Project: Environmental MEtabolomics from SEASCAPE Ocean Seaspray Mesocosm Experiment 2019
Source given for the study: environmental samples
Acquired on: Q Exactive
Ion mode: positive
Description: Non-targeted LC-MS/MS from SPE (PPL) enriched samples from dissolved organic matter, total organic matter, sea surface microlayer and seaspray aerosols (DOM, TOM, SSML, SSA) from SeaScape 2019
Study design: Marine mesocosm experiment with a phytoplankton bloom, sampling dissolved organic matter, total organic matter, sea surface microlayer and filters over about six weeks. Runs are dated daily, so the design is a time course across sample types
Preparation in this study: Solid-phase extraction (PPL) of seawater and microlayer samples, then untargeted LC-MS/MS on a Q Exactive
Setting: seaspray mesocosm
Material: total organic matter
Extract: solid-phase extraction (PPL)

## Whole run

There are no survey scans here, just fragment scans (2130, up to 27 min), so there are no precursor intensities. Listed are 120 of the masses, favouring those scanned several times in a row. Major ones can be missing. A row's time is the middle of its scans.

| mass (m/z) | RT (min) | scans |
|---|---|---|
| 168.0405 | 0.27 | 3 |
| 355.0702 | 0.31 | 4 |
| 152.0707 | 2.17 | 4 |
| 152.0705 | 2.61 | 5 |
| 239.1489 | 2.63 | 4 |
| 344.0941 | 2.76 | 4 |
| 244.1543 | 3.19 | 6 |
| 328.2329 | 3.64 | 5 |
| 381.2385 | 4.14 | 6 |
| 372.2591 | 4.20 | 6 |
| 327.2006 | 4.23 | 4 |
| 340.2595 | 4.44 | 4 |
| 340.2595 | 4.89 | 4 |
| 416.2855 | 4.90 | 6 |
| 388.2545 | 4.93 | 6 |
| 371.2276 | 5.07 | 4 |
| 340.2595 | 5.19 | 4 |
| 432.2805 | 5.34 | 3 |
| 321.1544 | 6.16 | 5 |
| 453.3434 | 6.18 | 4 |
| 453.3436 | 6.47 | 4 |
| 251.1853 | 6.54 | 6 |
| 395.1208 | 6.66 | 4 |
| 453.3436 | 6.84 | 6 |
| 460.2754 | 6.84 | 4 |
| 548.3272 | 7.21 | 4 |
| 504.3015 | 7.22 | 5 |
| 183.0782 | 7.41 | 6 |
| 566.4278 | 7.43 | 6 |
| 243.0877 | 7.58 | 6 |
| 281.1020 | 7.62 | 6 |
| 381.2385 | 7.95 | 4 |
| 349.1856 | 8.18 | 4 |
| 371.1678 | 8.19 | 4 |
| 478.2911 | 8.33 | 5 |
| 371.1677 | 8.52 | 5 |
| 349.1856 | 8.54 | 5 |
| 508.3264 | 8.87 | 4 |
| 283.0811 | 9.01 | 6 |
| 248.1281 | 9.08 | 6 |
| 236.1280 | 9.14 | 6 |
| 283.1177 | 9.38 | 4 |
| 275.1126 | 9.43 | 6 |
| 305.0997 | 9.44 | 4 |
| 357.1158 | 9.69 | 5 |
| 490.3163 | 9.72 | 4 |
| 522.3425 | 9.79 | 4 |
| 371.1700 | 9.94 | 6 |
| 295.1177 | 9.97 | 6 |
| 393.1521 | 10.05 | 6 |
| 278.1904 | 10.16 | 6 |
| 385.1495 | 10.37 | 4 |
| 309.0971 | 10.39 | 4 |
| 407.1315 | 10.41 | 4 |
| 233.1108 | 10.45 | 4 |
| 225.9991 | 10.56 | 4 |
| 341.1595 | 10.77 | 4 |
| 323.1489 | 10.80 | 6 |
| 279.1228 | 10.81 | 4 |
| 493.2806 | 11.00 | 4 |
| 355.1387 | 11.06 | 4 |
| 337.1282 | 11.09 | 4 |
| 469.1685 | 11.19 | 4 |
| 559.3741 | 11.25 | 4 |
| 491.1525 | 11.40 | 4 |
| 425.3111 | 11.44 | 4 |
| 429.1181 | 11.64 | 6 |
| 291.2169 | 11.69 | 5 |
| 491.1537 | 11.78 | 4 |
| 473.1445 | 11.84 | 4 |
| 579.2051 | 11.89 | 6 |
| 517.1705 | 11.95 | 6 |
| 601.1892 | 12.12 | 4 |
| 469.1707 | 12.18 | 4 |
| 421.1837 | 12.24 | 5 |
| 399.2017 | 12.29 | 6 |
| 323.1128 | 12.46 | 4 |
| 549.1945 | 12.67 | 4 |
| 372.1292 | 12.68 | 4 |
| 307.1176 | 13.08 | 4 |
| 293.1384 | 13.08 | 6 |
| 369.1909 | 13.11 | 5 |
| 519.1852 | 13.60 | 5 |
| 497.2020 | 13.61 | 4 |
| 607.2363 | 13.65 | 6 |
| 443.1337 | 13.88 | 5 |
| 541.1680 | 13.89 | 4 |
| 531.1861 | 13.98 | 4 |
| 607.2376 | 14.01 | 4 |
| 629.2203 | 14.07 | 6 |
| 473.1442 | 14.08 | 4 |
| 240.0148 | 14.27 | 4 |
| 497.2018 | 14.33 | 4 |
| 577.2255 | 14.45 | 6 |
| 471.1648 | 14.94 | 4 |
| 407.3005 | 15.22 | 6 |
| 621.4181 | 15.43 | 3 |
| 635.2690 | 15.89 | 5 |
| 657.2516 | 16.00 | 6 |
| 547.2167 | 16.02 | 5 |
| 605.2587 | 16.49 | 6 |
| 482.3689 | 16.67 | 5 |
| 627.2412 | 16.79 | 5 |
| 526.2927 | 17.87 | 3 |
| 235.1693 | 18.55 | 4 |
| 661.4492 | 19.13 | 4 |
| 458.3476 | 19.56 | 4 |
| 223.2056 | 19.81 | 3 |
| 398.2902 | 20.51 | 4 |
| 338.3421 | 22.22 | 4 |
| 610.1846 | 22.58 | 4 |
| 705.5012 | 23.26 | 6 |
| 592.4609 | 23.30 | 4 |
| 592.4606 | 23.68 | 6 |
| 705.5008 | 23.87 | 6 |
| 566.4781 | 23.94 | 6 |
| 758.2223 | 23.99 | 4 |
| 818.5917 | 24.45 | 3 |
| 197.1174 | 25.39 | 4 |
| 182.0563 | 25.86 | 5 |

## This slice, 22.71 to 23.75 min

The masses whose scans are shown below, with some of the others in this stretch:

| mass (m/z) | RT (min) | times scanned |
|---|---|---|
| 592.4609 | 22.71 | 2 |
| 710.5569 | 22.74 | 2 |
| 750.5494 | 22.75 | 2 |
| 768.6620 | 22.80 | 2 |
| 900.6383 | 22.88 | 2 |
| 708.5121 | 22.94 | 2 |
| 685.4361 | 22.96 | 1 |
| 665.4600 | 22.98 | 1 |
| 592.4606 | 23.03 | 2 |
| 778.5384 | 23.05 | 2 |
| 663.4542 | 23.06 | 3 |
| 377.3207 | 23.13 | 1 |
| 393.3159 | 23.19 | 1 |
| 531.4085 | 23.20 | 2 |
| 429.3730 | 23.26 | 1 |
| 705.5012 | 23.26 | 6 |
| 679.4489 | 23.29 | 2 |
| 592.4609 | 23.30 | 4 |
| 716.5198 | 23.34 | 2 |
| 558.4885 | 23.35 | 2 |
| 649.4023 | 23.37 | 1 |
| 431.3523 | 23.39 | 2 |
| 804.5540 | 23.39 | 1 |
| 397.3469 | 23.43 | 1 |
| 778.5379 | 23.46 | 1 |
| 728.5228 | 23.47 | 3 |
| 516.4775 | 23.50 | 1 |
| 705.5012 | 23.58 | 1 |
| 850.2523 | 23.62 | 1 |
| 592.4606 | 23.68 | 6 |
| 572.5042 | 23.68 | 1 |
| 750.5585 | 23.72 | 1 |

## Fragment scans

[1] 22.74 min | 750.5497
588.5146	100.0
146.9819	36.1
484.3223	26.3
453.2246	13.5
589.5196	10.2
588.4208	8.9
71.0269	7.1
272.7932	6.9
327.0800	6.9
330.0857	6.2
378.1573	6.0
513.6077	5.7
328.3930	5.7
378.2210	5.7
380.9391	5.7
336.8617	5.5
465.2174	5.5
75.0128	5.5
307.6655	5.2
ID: Best ion formula, uncertain: C41H77NNaO9+. A better scan would help confirm this.

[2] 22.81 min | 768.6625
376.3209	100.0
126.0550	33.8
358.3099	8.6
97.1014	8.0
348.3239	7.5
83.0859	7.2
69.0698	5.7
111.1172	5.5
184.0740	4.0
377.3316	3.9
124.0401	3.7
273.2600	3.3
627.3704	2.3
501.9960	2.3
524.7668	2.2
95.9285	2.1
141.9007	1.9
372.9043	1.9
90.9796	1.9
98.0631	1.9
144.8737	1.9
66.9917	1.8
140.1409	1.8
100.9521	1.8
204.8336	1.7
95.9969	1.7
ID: Low-mass fragments fit 126.0550 C6H8NO2+, 111.1172 C8H15+, 97.1014 C7H13+, 83.0859 C6H11+, 69.0698 C5H9+. Formula: undetermined. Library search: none.

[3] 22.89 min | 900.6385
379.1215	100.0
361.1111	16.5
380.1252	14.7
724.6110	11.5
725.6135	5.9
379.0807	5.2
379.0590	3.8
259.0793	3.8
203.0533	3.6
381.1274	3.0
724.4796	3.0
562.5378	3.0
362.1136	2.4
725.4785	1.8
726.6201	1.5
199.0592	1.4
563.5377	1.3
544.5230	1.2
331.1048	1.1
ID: Probably Hex2Cer 35:0;O2, C47H91NO13, as [M+Na]+. Another ion of the same compound would help confirm this. Estimated probability 0.77.
Assigned peaks: 361.1111 = C13H22NaO10+; 379.1215 = C13H24NaO11+; 724.6110 = C43H82NO7+

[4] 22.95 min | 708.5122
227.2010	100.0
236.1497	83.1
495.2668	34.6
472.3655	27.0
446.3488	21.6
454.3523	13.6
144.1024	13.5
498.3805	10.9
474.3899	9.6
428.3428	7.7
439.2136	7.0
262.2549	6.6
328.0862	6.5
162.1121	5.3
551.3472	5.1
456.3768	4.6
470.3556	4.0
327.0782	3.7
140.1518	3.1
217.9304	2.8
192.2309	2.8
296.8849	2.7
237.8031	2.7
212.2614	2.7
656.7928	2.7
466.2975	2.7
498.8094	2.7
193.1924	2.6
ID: Low-mass fragments fit 162.1121 C7H16NO3+, 144.1024 C7H14NO2+. Formula: undetermined. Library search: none.

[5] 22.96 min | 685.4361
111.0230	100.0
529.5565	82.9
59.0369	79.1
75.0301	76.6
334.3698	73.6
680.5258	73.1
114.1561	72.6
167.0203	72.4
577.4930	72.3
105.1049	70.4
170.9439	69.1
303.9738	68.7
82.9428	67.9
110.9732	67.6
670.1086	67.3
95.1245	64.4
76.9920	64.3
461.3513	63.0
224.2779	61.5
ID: Composition C42H63NaO4P+; not identified further. Another ion of the same compound would help confirm this.

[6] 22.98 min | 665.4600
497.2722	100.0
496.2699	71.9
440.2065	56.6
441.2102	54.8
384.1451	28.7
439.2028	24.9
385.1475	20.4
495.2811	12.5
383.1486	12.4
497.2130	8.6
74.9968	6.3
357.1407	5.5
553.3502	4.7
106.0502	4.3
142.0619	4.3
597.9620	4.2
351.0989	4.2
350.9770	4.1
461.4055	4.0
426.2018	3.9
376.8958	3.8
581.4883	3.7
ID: Composition C42H64O4P+; not identified further. The selected precursor is its M+2 isotope peak.

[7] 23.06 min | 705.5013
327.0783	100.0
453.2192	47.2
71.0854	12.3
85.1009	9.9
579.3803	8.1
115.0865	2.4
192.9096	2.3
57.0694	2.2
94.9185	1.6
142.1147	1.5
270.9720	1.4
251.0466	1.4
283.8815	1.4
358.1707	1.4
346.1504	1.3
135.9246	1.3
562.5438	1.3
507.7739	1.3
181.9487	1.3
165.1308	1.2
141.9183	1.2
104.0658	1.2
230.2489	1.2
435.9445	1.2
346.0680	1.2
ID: Best ion formula, uncertain: C45H70O4P+. Estimated probability 0.67. Class: Organic phosphoric acids and derivatives.
Ranked candidates for C45H69O4P [M+H]+: tris(2-nonylphenyl) phosphate, CCCCCCCCCc1ccccc1OP(=O)(Oc1ccccc1CCCCCCCCC)Oc1ccccc1CCCCCCCCC 0.09; tris[2-(7-methyloctyl)phenyl] phosphate, CC(C)CCCCCCc1ccccc1OP(=O)(Oc1ccccc1CCCCCCC(C)C)Oc1ccccc1CCCCCCC(C)C 0.07; tris(4-nonylphenyl) phosphate, CCCCCCCCCc1ccc(OP(=O)(Oc2ccc(CCCCCCCCC)cc2)Oc2ccc(CCCCCCCCC)cc2)cc1 0.07; CCCCCCC(C)(C)c1ccc(OP(=O)(Oc2ccc(C(C)(C)CCCCCC)cc2)Oc2ccc(C(C)(C)CCCCCC)cc2)cc1 (in silico) 0.04; not listed 0.73
Assigned peaks: 71.0854 = C5H11+; 85.1009 = C6H13+; 327.0783 = C18H16O4P+; 453.2192 = C27H34O4P+

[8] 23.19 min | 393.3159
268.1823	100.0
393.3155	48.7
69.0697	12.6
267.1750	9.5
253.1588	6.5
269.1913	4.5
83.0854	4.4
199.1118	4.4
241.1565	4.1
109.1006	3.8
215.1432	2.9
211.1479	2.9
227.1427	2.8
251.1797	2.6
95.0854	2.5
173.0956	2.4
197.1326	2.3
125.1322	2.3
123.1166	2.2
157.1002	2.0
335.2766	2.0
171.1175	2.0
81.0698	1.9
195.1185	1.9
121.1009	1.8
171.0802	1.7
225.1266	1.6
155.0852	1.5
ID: Tentatively Ergosta-4,6,8(14),22-tetraen-3-one, CC(C)C(C)C=CC(C)C1CCC2=C3C=CC4=CC(=O)CCC4(C)C3CCC21C (C28H40O, [M+H]+). Estimated probability 0.67.
Ranked candidates for C28H40O [M+H]+: Ergosta-4,6,8(14),22-tetraen-3-one, CC(C)C(C)C=CC(C)C1CCC2=C3C=CC4=CC(=O)CCC4(C)C3CCC21C 0.67; not listed 0.33
Assigned peaks: 69.0697 = C5H9+; 83.0854 = C6H11+; 199.1118 = C14H15O+; 253.1588 = C18H21O+; 267.1750 = C19H23O+; 268.1823 = C19H24O+•; 393.3155 = C28H41O+ (precursor)

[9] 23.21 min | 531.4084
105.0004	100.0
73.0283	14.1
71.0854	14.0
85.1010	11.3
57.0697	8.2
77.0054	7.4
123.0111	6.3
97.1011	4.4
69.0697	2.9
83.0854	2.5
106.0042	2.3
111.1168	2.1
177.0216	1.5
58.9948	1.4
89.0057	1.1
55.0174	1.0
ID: [M+H]+ of C30H58O5S; probably CCCCCCCCCCCCOC(=O)CCSCCC(=O)OCCCCCCC(O)CCCCC or a near isomer. Estimated probability 0.86. Class: Carboxylic acids and derivatives.
Assigned peaks: 57.0697 = C4H9+; 71.0854 = C5H11+; 73.0283 = C3H5O2+; 77.0054 = C2H5OS+; 85.1010 = C6H13+; 97.1011 = C7H13+; 105.0004 = C3H5O2S+; 123.0111 = C3H7O3S+

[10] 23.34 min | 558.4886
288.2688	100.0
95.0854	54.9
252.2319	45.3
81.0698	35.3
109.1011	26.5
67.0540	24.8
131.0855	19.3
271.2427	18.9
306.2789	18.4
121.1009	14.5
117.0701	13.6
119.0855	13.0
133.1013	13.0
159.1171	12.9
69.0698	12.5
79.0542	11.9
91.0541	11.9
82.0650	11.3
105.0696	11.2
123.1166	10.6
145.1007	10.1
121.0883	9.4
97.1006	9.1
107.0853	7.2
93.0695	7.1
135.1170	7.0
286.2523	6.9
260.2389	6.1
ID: Probably Cer 36:5;O2, C36H63NO3, as [M+H]+. Estimated probability 0.71.
Assigned peaks: 67.0540 = C5H7+; 69.0698 = C5H9+; 79.0542 = C6H7+; 81.0698 = C6H9+; 82.0650 = C5H8N+; 91.0541 = C7H7+; 93.0695 = C7H9+; 95.0854 = C7H11+; 97.1006 = C7H13+; 105.0696 = C8H9+; 107.0853 = C8H11+; 109.1011 = C8H13+; 117.0701 = C9H9+; 119.0855 = C9H11+; 121.1009 = C9H13+; 123.1166 = C9H15+; 131.0855 = C10H11+; 133.1013 = C10H13+; 135.1170 = C10H15+; 145.1007 = C11H13+; 159.1171 = C12H15+; 252.2319 = C16H30NO+; 271.2427 = C20H31+; 286.2523 = C20H32N+; 288.2688 = C20H34N+; 306.2789 = C20H36NO+

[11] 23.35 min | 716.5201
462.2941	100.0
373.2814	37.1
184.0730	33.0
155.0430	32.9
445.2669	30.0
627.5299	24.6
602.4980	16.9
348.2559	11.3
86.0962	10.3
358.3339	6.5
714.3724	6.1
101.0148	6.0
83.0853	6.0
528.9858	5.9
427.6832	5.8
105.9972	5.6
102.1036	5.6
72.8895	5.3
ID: Best ion formula, uncertain: C39H75NO8P+. A better scan would help confirm this.

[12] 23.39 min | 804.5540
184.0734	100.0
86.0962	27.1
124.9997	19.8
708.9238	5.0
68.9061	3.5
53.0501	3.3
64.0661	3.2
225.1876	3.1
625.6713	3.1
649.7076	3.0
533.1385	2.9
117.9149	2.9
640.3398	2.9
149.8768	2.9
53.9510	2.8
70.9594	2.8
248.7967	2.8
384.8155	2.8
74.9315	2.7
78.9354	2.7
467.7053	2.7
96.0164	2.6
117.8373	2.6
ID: Lipid: PC 38:7 (C46H78NO8P, [M+H]+).
Assigned peaks: 86.0962 = C5H12N+; 124.9997 = C2H6O4P+; 184.0734 = C5H15NO4P+

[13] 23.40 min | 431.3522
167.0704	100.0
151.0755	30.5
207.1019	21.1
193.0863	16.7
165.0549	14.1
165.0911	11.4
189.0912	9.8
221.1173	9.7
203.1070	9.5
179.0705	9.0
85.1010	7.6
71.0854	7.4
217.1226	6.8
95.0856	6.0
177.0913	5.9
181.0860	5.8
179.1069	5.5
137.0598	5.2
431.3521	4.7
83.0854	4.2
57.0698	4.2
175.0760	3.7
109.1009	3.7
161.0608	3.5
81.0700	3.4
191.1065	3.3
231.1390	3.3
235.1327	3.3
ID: Composition C28H47O3+; not identified further. Estimated probability 0.99. Class: Prenol lipids.
Assigned peaks: 57.0698 = C4H9+; 71.0854 = C5H11+; 83.0854 = C6H11+; 85.1010 = C6H13+; 95.0856 = C7H11+; 137.0598 = C8H9O2+; 151.0755 = C9H11O2+; 165.0549 = C9H9O3+; 165.0911 = C10H13O2+; 167.0704 = C9H11O3+; 177.0913 = C11H13O2+; 179.0705 = C10H11O3+; 179.1069 = C11H15O2+; 181.0860 = C10H13O3+; 189.0912 = C12H13O2+; 193.0863 = C11H13O3+; 203.1070 = C13H15O2+; 207.1019 = C12H15O3+; 217.1226 = C14H17O2+; 221.1173 = C13H17O3+; 431.3521 = C28H47O3+ (precursor)

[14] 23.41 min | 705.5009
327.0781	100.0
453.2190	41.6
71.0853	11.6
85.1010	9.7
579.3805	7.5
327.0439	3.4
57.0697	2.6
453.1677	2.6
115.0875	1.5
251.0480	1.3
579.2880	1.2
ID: Best ion formula, uncertain: C45H70O4P+. Estimated probability 0.67. Class: Organic phosphoric acids and derivatives.
Ranked candidates for C45H69O4P [M+H]+: tris(2-nonylphenyl) phosphate, CCCCCCCCCc1ccccc1OP(=O)(Oc1ccccc1CCCCCCCCC)Oc1ccccc1CCCCCCCCC 0.09; tris[2-(7-methyloctyl)phenyl] phosphate, CC(C)CCCCCCc1ccccc1OP(=O)(Oc1ccccc1CCCCCCC(C)C)Oc1ccccc1CCCCCCC(C)C 0.07; tris(4-nonylphenyl) phosphate, CCCCCCCCCc1ccc(OP(=O)(Oc2ccc(CCCCCCCCC)cc2)Oc2ccc(CCCCCCCCC)cc2)cc1 0.07; CCCCCCC(C)(C)c1ccc(OP(=O)(Oc2ccc(C(C)(C)CCCCCC)cc2)Oc2ccc(C(C)(C)CCCCCC)cc2)cc1 (in silico) 0.04; not listed 0.73
Assigned peaks: 71.0853 = C5H11+; 85.1010 = C6H13+; 327.0781 = C18H16O4P+; 453.2190 = C27H34O4P+

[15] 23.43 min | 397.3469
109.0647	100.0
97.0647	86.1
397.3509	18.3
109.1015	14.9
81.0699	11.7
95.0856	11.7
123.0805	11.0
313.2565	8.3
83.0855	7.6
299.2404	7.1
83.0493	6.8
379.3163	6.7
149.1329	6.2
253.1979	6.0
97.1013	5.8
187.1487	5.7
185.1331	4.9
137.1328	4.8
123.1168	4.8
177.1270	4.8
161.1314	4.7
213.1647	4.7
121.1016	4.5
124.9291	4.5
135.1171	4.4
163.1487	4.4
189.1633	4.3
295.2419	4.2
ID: Likely formula C28H44O ([M+H]+, ion C28H45O+). Estimated probability 0.94. Class: Steroids and steroid derivatives.
Assigned peaks: 81.0699 = C6H9+; 83.0493 = C5H7O+; 83.0855 = C6H11+; 95.0856 = C7H11+; 97.0647 = C6H9O+; 97.1013 = C7H13+; 109.0647 = C7H9O+; 109.1015 = C8H13+; 121.1016 = C9H13+; 123.0805 = C8H11O+; 123.1168 = C9H15+; 135.1171 = C10H15+; 137.1328 = C10H17+; 149.1329 = C11H17+; 163.1487 = C12H19+; 177.1270 = C12H17O+; 185.1331 = C14H17+; 187.1487 = C14H19+; 189.1633 = C14H21+; 213.1647 = C16H21+; 295.2419 = C22H31+; 397.3509 = C28H45O+ (precursor)

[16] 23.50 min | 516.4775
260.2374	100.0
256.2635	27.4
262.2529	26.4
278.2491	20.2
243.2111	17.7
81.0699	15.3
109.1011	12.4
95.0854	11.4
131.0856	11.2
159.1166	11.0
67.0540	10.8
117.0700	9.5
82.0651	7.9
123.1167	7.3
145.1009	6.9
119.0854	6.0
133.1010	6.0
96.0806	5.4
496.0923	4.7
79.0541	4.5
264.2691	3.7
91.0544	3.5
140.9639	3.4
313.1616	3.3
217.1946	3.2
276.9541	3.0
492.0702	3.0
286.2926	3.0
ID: Probably Cer 34:3;O2, C34H63NO3, as [M+H-H2O]+. Estimated probability 0.73.
Assigned peaks: 67.0540 = C5H7+; 79.0541 = C6H7+; 81.0699 = C6H9+; 82.0651 = C5H8N+; 95.0854 = C7H11+; 96.0806 = C6H10N+; 109.1011 = C8H13+; 117.0700 = C9H9+; 119.0854 = C9H11+; 123.1167 = C9H15+; 131.0856 = C10H11+; 133.1010 = C10H13+; 145.1009 = C11H13+; 159.1166 = C12H15+; 243.2111 = C18H27+; 256.2635 = C16H34NO+; 260.2374 = C18H30N+; 262.2529 = C18H32N+

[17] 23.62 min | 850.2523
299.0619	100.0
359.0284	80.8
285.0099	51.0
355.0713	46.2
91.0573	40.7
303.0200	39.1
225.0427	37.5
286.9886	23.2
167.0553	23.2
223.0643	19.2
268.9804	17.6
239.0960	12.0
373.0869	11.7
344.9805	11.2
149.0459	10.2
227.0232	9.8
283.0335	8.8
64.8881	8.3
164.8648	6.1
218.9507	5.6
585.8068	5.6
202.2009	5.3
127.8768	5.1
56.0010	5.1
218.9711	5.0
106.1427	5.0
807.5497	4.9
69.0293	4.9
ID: Likely siloxane background ion. Estimated probability 0.95.

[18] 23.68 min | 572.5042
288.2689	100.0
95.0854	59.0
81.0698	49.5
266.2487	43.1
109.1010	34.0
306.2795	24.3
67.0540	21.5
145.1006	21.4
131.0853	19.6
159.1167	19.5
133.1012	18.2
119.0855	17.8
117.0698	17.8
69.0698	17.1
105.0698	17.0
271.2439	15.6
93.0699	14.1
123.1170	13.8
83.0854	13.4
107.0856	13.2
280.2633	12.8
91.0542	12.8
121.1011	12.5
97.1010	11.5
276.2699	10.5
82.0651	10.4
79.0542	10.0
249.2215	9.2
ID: A weak lead: Cer 37:4;O3, C37H67NO4, [M+H-H2O]+. Estimated probability 0.50.
Assigned peaks: 67.0540 = C5H7+; 69.0698 = C5H9+; 79.0542 = C6H7+; 81.0698 = C6H9+; 82.0651 = C5H8N+; 83.0854 = C6H11+; 91.0542 = C7H7+; 93.0699 = C7H9+; 95.0854 = C7H11+; 97.1010 = C7H13+; 105.0698 = C8H9+; 107.0856 = C8H11+; 109.1010 = C8H13+; 117.0698 = C9H9+; 119.0855 = C9H11+; 121.1011 = C9H13+; 123.1170 = C9H15+; 131.0853 = C10H11+; 133.1012 = C10H13+; 145.1006 = C11H13+; 159.1167 = C12H15+; 249.2215 = C17H29O+; 266.2487 = C17H32NO+; 280.2633 = C18H34NO+; 288.2689 = C20H34N+; 306.2795 = C20H36NO+

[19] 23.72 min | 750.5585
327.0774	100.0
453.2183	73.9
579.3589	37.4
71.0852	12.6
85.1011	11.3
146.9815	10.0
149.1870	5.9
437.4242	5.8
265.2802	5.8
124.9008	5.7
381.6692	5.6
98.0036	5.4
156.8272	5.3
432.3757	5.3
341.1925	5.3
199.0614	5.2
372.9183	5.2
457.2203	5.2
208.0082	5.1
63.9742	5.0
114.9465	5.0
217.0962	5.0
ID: Low-mass fragments fit 85.1011 C6H13+, 71.0852 C5H11+. Formula: undetermined. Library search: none.

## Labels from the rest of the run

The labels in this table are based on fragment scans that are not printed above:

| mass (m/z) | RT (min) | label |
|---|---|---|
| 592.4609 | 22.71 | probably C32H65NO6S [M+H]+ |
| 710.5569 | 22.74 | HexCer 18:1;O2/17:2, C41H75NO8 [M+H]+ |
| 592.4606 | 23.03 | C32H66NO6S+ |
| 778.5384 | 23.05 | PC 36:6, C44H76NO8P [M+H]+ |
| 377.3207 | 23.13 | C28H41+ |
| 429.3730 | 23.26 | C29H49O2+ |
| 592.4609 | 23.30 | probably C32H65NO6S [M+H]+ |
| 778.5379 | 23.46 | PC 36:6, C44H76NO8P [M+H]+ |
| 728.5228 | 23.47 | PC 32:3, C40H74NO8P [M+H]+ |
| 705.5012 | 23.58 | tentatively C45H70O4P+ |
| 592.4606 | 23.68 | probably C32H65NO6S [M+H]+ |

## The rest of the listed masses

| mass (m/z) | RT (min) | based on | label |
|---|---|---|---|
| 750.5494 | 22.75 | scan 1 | tentatively C41H77NNaO9+ |
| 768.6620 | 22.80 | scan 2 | not assigned |
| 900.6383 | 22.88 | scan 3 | likely Hex2Cer 35:0;O2, C47H91NO13 [M+Na]+ |
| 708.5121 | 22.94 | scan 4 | not assigned |
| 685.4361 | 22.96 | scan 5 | probably C42H63NaO4P+ |
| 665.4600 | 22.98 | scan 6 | perhaps an isotope peak of C42H64O4P+ |
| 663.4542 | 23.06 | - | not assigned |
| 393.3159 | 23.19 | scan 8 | tentatively Ergosta-4,6,8(14),22-tetraen-3-one, C28H40O [M+H]+ |
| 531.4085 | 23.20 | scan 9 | likely CCCCCCCCCCCCOC(=O)CCSCCC(=O)OCCCCCCC(O)CCCCC or an isomer, C30H58O5S [M+H]+, usually a lab contaminant |
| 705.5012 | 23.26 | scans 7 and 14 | tentatively C45H70O4P+ |
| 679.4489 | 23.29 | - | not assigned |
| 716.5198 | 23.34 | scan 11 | tentatively C39H75NO8P+ |
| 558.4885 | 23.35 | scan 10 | likely Cer 36:5;O2, C36H63NO3 [M+H]+ |
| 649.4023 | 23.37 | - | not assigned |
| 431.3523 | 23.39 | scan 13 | C28H47O3+ |
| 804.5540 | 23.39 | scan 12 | PC 38:7, C46H78NO8P [M+H]+ |
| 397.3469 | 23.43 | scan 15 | probably C28H44O [M+H]+ |
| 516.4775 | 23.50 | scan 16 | likely Cer 34:3;O2, C34H63NO3 [M+H-H2O]+ |
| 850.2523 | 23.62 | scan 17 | probably a siloxane background ion |
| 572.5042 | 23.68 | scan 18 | tentatively Cer 37:4;O3, C37H67NO4 [M+H-H2O]+ |
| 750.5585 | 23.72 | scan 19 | not assigned |